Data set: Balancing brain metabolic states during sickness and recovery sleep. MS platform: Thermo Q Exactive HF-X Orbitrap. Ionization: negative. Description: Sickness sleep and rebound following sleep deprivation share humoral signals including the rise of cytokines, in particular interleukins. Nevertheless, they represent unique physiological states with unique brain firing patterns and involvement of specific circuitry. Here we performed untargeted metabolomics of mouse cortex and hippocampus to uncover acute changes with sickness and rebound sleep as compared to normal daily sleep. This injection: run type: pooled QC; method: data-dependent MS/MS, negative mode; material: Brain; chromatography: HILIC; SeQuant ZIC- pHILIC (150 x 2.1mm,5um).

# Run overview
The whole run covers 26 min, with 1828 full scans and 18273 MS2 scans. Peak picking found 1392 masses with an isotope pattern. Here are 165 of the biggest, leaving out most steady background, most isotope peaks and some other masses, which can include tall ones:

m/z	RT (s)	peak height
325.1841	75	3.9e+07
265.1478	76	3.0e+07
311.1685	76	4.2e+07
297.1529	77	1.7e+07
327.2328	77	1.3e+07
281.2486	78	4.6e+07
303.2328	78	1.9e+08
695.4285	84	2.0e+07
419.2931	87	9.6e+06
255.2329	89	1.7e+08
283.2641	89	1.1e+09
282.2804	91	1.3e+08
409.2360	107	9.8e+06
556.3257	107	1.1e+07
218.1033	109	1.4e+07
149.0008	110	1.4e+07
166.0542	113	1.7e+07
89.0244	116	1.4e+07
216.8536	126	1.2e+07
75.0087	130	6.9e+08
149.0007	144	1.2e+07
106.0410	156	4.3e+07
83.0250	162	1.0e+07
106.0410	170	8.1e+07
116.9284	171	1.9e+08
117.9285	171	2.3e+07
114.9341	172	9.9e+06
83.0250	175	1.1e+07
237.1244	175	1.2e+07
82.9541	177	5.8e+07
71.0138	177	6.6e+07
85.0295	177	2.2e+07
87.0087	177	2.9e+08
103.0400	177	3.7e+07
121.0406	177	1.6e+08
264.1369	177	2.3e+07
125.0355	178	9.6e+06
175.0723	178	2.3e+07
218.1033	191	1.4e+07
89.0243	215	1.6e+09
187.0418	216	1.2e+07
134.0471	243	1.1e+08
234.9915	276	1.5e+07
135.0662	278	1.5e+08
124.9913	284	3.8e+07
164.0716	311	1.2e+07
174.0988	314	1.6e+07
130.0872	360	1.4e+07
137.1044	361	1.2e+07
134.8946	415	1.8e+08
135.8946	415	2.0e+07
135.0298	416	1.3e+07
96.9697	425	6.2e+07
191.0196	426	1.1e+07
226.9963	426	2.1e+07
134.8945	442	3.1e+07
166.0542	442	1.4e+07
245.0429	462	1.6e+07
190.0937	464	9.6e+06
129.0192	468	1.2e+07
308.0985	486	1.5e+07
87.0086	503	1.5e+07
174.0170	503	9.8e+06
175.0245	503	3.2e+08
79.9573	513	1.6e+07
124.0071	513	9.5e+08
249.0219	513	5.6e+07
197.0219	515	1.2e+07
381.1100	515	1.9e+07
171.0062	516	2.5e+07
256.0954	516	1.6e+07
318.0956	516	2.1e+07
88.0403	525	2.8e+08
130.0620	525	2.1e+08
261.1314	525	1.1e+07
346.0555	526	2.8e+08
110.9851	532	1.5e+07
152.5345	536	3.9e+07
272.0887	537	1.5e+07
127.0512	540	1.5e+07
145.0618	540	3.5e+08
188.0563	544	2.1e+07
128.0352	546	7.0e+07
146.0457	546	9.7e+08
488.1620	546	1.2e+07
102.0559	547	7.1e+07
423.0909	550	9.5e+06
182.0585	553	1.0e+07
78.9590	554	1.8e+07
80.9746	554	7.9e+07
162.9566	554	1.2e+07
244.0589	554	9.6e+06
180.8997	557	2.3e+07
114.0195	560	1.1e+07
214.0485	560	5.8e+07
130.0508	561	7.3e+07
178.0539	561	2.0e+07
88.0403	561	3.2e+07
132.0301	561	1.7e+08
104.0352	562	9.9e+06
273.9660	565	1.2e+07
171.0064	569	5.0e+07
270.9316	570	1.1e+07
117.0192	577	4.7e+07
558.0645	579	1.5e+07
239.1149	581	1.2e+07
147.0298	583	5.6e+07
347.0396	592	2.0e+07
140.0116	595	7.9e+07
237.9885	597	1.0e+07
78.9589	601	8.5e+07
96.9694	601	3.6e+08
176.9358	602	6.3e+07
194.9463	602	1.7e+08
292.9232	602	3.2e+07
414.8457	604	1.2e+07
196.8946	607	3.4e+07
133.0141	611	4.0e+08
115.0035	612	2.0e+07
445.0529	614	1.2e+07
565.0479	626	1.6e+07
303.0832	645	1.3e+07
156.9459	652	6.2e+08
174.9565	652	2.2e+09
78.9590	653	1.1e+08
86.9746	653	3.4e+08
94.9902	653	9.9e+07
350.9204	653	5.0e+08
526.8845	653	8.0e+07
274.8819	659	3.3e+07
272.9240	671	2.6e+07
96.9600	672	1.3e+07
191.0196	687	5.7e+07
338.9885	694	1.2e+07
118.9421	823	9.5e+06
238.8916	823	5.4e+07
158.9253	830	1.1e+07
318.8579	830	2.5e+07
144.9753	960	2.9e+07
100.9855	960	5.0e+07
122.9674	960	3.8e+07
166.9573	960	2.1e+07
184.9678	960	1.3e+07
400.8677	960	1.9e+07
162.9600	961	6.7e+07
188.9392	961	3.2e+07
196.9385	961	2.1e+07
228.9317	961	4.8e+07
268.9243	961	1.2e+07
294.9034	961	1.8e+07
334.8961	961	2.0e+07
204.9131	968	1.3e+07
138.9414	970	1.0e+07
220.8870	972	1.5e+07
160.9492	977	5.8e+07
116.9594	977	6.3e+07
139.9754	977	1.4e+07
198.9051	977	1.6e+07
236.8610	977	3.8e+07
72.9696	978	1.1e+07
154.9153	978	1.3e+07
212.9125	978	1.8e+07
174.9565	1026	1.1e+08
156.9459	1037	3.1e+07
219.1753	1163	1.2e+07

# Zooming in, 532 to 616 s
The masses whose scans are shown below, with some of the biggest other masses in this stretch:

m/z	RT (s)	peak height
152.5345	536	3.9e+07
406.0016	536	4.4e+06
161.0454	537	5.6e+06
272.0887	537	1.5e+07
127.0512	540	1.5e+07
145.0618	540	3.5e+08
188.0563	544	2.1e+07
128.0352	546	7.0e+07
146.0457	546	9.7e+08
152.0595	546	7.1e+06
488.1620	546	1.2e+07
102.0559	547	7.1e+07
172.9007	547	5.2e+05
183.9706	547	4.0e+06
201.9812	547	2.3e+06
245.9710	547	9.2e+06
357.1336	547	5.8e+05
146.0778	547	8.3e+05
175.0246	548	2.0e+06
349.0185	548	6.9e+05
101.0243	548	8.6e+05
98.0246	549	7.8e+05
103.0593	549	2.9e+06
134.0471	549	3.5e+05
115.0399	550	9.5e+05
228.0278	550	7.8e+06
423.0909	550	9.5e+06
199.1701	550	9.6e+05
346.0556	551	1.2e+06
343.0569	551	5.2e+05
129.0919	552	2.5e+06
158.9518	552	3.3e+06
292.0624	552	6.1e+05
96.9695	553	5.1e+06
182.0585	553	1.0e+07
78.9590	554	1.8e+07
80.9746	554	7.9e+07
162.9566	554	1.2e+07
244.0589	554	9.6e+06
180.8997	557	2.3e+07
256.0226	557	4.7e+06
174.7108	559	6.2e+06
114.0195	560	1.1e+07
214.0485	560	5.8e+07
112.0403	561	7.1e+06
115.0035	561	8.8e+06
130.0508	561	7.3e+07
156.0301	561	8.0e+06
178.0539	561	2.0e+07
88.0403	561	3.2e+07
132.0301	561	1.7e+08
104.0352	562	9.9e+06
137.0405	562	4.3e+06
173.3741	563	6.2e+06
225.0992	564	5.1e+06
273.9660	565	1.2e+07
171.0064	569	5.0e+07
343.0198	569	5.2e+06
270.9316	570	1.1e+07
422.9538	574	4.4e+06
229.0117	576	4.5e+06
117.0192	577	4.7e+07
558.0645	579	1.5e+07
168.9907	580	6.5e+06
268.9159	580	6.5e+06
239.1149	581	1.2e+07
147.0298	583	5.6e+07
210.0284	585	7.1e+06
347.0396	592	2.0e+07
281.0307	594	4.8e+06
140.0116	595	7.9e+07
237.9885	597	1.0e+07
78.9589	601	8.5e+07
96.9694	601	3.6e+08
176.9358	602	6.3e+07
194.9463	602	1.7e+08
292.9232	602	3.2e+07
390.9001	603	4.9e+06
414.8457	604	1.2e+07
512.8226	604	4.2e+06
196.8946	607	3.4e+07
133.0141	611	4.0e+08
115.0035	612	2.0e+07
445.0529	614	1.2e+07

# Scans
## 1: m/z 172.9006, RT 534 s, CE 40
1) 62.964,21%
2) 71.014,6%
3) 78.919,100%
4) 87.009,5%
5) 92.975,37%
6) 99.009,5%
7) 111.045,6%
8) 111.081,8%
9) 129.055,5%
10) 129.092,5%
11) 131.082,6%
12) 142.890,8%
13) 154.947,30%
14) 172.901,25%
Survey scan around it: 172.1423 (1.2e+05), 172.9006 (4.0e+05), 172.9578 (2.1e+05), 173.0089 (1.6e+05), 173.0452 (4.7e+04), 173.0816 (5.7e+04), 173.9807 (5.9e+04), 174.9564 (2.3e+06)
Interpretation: No formula scored well. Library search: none. The spectrum may be mixed.

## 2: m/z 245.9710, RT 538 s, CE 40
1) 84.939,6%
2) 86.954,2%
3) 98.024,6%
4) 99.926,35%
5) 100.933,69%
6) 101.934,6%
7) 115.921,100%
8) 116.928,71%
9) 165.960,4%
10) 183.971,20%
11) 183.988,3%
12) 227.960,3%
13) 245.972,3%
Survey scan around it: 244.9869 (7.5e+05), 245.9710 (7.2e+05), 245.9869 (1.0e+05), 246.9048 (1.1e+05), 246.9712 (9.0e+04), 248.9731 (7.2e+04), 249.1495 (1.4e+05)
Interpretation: Likely inorganic or metal-containing ion. Estimated probability 0.80.

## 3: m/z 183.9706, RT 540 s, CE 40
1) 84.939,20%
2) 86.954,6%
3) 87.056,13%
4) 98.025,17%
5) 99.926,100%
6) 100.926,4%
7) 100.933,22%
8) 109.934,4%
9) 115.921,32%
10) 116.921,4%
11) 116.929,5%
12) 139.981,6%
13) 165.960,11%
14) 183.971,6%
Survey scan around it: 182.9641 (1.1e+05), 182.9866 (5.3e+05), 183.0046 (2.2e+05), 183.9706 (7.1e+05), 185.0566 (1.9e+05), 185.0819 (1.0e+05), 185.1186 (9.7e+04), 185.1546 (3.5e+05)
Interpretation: Likely inorganic or metal-containing ion. Estimated probability 0.80.

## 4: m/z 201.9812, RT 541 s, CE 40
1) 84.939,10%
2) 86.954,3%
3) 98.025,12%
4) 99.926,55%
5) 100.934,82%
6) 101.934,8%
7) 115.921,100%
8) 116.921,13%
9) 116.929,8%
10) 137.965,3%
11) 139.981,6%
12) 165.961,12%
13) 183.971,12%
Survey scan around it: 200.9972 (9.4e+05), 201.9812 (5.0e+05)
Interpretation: Likely inorganic or metal-containing ion. Estimated probability 0.80.

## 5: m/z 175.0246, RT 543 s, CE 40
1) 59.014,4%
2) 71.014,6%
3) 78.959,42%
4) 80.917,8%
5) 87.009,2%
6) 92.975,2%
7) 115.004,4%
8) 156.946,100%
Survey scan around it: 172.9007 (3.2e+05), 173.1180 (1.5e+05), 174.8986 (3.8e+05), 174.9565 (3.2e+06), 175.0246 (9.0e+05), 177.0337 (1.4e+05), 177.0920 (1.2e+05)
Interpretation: Composition C6H7O6-; not identified further. May be an in-source fragment. Much of the strong signal is not assigned to this ion. The spectrum may be mixed.

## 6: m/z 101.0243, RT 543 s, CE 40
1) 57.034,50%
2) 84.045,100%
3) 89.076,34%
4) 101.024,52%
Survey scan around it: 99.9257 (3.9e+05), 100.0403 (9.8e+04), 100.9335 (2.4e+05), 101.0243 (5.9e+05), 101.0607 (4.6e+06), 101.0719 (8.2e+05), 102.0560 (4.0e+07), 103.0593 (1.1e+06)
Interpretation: Composition C4H5O3-; not identified further. The spectrum may be mixed.

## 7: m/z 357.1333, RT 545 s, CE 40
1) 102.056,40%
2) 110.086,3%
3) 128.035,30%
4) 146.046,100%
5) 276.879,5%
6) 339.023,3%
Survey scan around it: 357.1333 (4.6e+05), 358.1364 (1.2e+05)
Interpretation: Ranked ion formulas (unconfirmed): C12H25N2O8S- 0.29; C14H22N4O5P- 0.12. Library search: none.

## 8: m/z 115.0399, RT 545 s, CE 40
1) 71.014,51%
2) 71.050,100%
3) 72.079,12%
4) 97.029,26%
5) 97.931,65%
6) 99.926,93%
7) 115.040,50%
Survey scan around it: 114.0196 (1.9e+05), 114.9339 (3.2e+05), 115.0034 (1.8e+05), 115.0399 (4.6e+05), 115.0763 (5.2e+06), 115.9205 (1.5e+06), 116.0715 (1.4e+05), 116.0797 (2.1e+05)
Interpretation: [M-H]- of C5H8O3; best candidate, uncertain: Levulinic acid, CC(=O)CCC(=O)O. Estimated probability 0.56. The spectrum may be mixed.
Peaks: 115.040: C5H7O3- precursor; 97.029: C5H5O2- (loss of H2O); 71.050: C4H7O- (loss of CO2); 71.014: C3H3O2- (loss of C2H4O)
Structure candidates for C5H8O3 [M-H]-, most likely first: Levulinic acid, CC(=O)CCC(=O)O: 0.56; 5-oxopentanoate, O=CCCCC(=O)O: 0.04; not listed: 0.40

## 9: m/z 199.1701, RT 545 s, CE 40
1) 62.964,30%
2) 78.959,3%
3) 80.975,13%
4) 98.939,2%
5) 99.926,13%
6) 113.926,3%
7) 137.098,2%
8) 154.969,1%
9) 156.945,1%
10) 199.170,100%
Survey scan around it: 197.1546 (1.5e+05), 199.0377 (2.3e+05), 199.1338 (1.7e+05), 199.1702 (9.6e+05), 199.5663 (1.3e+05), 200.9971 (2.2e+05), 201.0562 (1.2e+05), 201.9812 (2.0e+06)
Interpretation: Composition C12H23O2-; not identified further.

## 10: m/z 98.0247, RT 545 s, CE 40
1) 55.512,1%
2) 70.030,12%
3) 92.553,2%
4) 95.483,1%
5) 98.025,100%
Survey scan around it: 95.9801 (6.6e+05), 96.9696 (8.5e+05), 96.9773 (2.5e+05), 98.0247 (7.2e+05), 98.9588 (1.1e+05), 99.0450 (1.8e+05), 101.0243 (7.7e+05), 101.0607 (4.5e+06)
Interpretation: Ion C4H4NO2-, likely [M-H]- of C4H5NO2; structure open. This scan alone may not settle the call. Estimated probability 0.88.
Peaks: 98.025: C4H4NO2- precursor; 70.030: C3H4NO- (loss of CO)
Structure candidates for C4H5NO2 [M-H]-, most likely first: Succinimide, O=C1CCC(=O)N1: 0.30; not listed: 0.70

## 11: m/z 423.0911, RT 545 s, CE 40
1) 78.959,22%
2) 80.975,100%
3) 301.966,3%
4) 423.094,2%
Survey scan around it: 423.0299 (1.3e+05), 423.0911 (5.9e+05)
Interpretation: Ion formula probably C12H24O14P-. This scan alone may not settle the call. Estimated probability 0.85.
Peaks: 423.094: C12H24O14P- precursor; 80.975: H2O3P-; 78.959: O3P-

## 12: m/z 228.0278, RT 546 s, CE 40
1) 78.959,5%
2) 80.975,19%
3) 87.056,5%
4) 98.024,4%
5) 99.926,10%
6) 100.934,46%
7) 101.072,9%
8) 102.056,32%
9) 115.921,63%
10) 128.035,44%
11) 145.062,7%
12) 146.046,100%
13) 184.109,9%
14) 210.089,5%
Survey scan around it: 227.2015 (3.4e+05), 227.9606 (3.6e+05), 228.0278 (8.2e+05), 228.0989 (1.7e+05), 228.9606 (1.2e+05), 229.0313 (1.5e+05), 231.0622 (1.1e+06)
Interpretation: No formula scored well. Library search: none.

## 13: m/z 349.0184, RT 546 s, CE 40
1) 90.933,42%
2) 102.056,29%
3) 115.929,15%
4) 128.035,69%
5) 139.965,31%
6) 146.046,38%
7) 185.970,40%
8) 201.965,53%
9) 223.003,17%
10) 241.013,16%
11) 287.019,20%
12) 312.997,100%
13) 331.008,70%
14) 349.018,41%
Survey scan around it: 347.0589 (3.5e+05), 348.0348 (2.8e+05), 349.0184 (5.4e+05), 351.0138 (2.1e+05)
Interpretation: Neutral losses: H2O to 331.008, 2 H2O to 312.997. No formula scored well. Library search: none.

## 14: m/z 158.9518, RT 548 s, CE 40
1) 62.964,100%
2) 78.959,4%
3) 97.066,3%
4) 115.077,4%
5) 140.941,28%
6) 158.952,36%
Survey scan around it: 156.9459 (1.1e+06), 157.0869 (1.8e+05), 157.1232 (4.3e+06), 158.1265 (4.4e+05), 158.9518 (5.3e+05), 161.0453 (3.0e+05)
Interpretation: Likely inorganic or metal-containing ion. Estimated probability 0.80.

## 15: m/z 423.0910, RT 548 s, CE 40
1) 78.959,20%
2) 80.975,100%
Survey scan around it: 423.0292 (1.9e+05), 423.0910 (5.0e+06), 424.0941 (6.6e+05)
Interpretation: Ion formula probably C12H24O14P-. This scan alone may not settle the call. Estimated probability 0.85.
Peaks: 80.975: H2O3P-; 78.959: O3P-

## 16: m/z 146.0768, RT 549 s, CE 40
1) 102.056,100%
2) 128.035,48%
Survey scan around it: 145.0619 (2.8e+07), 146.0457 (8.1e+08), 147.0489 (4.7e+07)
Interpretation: No formula scored well. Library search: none. The spectrum may be mixed.

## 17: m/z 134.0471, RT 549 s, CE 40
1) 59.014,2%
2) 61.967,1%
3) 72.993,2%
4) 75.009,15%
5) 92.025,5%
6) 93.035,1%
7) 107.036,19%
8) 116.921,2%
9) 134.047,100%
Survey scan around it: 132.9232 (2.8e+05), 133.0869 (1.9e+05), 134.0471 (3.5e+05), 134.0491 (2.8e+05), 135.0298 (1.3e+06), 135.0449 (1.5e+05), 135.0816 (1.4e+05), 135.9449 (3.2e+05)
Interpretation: Neutral losses: HCN to 107.036. No formula scored well. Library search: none.

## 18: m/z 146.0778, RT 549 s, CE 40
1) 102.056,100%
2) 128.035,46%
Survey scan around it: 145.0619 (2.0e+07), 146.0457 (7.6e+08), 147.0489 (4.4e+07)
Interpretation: No formula scored well. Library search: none. The spectrum may be mixed.

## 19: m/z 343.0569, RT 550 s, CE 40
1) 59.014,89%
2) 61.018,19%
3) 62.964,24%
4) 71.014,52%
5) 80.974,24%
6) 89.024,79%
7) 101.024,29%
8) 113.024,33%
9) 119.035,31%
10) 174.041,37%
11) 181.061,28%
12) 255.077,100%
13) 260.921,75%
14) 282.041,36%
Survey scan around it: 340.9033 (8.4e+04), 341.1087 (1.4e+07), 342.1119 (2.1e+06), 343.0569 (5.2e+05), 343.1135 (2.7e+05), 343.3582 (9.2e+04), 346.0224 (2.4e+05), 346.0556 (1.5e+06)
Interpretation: Ranked ion formulas (unconfirmed): C16H11N2O7- 0.82. The first would be C16H12N2O7 as [M-H]-. If C16H11N2O7-: fragments: 282.041 C15H8NO5-, 255.077 C14H11N2O3-, 113.024 C5H5O3-, 101.024 C4H5O3-, 71.014 C3H3O2-, 59.014 C2H3O2-. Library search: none.

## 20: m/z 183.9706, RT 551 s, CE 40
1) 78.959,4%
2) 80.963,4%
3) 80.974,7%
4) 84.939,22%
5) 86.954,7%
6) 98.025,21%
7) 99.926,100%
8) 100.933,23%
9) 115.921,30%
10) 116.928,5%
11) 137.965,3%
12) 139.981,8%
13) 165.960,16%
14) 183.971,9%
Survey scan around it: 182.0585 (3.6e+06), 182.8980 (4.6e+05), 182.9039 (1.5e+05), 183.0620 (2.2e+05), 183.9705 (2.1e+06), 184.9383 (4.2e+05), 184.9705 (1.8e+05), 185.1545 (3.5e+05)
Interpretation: Likely inorganic or metal-containing ion. Estimated probability 0.80.

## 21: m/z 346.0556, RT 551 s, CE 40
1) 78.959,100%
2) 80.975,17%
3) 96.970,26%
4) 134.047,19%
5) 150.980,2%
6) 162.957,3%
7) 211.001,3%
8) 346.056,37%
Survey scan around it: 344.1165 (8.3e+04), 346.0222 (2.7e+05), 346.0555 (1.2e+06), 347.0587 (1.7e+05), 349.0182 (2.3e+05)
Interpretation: Putatively adenosine 5'-monophosphate (C10H14N5O7P, [M-H]-): Nc1ncnc2c1ncn2C1OC(COP(=O)(O)O)C(O)C1O Alternative with the same formula: 3'-AMP (Nc1ncnc2c1ncn2C1OC(CO)C(OP(=O)(O)O)C1O).
Peaks: 346.056: C10H13N5O7P- precursor; 211.001: C5H8O7P-; 150.980: C3H4O5P-; 134.047: C5H4N5-; 96.970: H2O4P-; 78.959: O3P-

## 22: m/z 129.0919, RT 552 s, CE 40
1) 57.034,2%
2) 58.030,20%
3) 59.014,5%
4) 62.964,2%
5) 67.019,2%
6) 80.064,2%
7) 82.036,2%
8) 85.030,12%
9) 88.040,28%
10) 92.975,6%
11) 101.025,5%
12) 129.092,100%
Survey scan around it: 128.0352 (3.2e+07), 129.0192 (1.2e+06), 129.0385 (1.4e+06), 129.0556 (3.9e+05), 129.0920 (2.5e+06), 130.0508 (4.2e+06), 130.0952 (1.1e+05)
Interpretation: Ion C7H13O2-, likely [M-H]- of C7H14O2; structure open. The spectrum may be mixed.

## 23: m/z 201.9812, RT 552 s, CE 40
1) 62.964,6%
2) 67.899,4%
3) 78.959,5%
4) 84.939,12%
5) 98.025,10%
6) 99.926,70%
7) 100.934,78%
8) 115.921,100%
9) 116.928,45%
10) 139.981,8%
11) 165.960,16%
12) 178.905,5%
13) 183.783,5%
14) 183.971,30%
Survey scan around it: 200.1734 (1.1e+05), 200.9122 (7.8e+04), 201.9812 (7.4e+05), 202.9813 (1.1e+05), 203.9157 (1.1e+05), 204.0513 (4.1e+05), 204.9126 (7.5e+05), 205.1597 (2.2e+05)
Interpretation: Likely inorganic or metal-containing ion. Estimated probability 0.80.

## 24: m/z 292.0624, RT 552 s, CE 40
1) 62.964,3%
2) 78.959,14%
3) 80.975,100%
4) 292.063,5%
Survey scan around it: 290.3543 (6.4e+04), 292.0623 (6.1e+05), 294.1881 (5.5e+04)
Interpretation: Ranked ion formulas (unconfirmed): C7H19NO7PS- 0.09. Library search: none.

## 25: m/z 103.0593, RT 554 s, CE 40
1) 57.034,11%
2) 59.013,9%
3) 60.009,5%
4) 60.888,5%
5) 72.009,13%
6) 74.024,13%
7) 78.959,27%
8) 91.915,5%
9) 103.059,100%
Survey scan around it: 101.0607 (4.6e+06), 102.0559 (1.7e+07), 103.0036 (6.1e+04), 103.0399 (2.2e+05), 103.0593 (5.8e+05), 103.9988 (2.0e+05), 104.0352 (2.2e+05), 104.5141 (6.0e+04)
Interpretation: Ion formula probably C4H8NO2-. What was isolated is the M+1 isotope of that ion. Estimated probability 0.54.

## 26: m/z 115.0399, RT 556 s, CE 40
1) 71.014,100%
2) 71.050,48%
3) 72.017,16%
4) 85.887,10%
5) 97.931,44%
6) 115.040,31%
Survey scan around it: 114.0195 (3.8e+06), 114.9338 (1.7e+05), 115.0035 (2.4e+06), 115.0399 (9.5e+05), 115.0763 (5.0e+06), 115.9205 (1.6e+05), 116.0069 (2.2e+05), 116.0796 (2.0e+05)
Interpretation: Ion C5H7O3-, likely [M-H]- of C5H8O3; structure open. Estimated probability 0.97.
Peaks: 115.040: C5H7O3- precursor; 71.050: C4H7O- (loss of CO2); 71.014: C3H3O2- (loss of C2H4O)
Structure candidates for C5H8O3 [M-H]-, most likely first: 2-Oxopentanoic acid, CCCC(=O)C(=O)O: 0.37; 2,3-dimethyloxirane-2-carboxylic acid, CC1OC1(C)C(=O)O: 0.07; 4-hydroxy-2-methylbut-2-enoic acid, CC(=CCO)C(=O)O: 0.06; not listed: 0.50

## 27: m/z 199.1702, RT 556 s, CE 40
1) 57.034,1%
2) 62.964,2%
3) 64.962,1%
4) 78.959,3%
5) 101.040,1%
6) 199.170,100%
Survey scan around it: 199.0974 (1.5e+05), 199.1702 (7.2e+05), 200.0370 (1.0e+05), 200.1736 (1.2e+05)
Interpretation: Ion formula probably C12H23O2-.

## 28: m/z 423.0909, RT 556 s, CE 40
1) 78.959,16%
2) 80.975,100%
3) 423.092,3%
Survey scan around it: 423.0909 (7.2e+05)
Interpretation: Likely inorganic or metal-containing ion. Estimated probability 0.65.

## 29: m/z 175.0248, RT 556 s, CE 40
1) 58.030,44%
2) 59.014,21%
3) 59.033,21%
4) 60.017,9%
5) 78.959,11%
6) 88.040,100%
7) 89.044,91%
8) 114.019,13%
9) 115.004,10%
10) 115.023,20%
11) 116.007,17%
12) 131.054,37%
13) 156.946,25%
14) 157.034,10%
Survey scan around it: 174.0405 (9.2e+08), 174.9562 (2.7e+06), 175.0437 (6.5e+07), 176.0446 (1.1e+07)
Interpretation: Ion formula probably C6H7O6-. Much of the strong signal is not assigned to this ion. The spectrum may be mixed.

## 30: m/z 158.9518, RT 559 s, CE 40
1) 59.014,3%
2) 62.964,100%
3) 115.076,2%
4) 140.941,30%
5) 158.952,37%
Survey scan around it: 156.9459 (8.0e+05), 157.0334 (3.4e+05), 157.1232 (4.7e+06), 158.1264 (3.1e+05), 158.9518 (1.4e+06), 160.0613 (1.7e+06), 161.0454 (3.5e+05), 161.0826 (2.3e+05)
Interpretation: Likely inorganic or metal-containing ion. Estimated probability 0.80.

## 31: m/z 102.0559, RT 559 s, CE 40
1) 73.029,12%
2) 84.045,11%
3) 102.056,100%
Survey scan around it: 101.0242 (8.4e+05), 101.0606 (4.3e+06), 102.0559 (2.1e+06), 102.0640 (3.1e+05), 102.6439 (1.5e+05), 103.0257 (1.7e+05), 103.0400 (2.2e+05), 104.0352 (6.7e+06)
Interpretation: Composition C4H8NO2-; not identified further. May be an in-source fragment. Estimated probability 0.99.
Peaks: 102.056: C4H8NO2- precursor; 84.045: C4H6NO- (loss of H2O); 73.029: C3H5O2- (loss of CH3N)

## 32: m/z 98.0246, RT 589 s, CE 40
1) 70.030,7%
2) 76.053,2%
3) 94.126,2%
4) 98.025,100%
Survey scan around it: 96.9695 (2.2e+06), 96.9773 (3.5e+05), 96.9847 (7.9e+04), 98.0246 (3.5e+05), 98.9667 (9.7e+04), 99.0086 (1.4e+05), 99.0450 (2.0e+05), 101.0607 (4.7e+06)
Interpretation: Ion C4H4NO2-, likely [M-H]- of C4H5NO2; structure open. Estimated probability 0.95.
Peaks: 98.025: C4H4NO2- precursor; 70.030: C3H4NO- (loss of CO)
Structure candidates for C4H5NO2 [M-H]-, most likely first: Succinimide, O=C1CCC(=O)N1: 0.35; not listed: 0.65

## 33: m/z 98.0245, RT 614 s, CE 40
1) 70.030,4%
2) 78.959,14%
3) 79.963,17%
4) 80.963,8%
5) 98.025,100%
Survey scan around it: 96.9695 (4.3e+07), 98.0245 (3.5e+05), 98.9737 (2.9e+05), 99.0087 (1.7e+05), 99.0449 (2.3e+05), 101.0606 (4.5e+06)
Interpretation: Ion C4H4NO2-, likely [M-H]- of C4H5NO2; structure open.

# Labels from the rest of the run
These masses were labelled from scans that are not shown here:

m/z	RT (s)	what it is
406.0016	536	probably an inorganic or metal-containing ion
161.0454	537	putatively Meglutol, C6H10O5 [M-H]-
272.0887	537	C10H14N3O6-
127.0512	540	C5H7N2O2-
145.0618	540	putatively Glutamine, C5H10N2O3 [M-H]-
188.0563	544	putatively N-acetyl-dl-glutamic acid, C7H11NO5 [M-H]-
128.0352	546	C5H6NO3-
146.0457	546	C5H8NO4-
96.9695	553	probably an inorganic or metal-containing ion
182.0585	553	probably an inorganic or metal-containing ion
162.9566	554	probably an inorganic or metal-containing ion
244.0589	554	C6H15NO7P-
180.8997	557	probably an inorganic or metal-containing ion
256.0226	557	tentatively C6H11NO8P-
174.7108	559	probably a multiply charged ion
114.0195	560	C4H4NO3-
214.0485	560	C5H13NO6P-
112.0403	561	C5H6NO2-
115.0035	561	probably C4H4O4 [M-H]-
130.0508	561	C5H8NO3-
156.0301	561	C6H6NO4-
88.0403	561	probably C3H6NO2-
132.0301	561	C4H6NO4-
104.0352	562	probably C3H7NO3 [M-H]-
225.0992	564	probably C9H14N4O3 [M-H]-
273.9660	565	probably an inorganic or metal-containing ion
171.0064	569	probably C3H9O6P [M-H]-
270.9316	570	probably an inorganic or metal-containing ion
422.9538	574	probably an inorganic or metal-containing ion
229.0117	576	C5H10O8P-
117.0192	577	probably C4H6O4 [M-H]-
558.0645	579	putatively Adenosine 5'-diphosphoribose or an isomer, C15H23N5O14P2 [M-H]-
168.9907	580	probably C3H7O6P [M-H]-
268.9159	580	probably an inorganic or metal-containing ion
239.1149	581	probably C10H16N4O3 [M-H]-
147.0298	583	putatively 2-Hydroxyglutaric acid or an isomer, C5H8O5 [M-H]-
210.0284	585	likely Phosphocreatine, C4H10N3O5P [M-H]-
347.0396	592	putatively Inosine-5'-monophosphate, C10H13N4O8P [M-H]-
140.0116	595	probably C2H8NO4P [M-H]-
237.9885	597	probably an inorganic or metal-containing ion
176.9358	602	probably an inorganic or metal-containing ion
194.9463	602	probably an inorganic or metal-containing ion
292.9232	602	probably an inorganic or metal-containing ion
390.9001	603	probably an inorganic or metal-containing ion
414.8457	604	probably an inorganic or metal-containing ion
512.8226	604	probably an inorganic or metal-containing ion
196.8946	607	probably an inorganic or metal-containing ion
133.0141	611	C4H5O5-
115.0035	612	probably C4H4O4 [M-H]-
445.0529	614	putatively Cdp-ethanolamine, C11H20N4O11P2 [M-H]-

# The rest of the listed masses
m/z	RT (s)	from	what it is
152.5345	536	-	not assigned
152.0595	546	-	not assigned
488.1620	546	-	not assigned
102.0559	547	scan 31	C4H8NO2-
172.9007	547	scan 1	not assigned
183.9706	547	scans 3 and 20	probably an inorganic or metal-containing ion
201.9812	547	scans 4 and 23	probably an inorganic or metal-containing ion
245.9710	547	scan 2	probably an inorganic or metal-containing ion
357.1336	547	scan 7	not assigned
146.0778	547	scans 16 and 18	not assigned
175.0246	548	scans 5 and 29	probably C6H7O6- (the spectrum may be mixed)
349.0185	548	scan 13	not assigned
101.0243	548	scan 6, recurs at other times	probably C4H5O3- (the spectrum may be mixed) (perhaps background, or a peak's tail)
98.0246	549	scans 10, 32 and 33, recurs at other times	probably C4H5NO2 [M-H]- (perhaps background, or a peak's tail)
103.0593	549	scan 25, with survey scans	probably an isotope peak of 102.0559
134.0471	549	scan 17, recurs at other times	not assigned (perhaps background, or a peak's tail)
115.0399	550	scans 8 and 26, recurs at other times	tentatively Levulinic acid, C5H8O3 [M-H]- (the spectrum may be mixed) (perhaps background, or a peak's tail)
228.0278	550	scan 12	not assigned
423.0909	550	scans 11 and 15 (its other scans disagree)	tentatively C12H24O14P-
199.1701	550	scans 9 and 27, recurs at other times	probably C12H23O2- (perhaps background, or a peak's tail)
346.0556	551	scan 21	putatively adenosine 5'-monophosphate or an isomer, C10H14N5O7P [M-H]-
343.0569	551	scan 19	not assigned
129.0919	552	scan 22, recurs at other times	probably C7H14O2 [M-H]- (the spectrum may be mixed) (perhaps background, or a peak's tail)
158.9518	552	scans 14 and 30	probably an inorganic or metal-containing ion
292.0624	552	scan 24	not assigned
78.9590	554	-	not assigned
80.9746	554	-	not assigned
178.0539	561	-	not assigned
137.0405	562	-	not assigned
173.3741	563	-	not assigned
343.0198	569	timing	probably [2M-H]- of the molecule that gives 171.0064 (C3H9O6P)
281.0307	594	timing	probably [2M-H]- of the molecule that gives 140.0116 (C2H8NO4P)
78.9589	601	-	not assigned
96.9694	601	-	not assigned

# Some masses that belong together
- At 569 s, 2 masses probably come from one molecule, C3H9O6P: 171.0064 [M-H]- and 343.0198 [2M-H]-.
- At 595 s, 2 masses probably come from one molecule, C2H8NO4P: 140.0116 [M-H]- and 281.0307 [2M-H]-.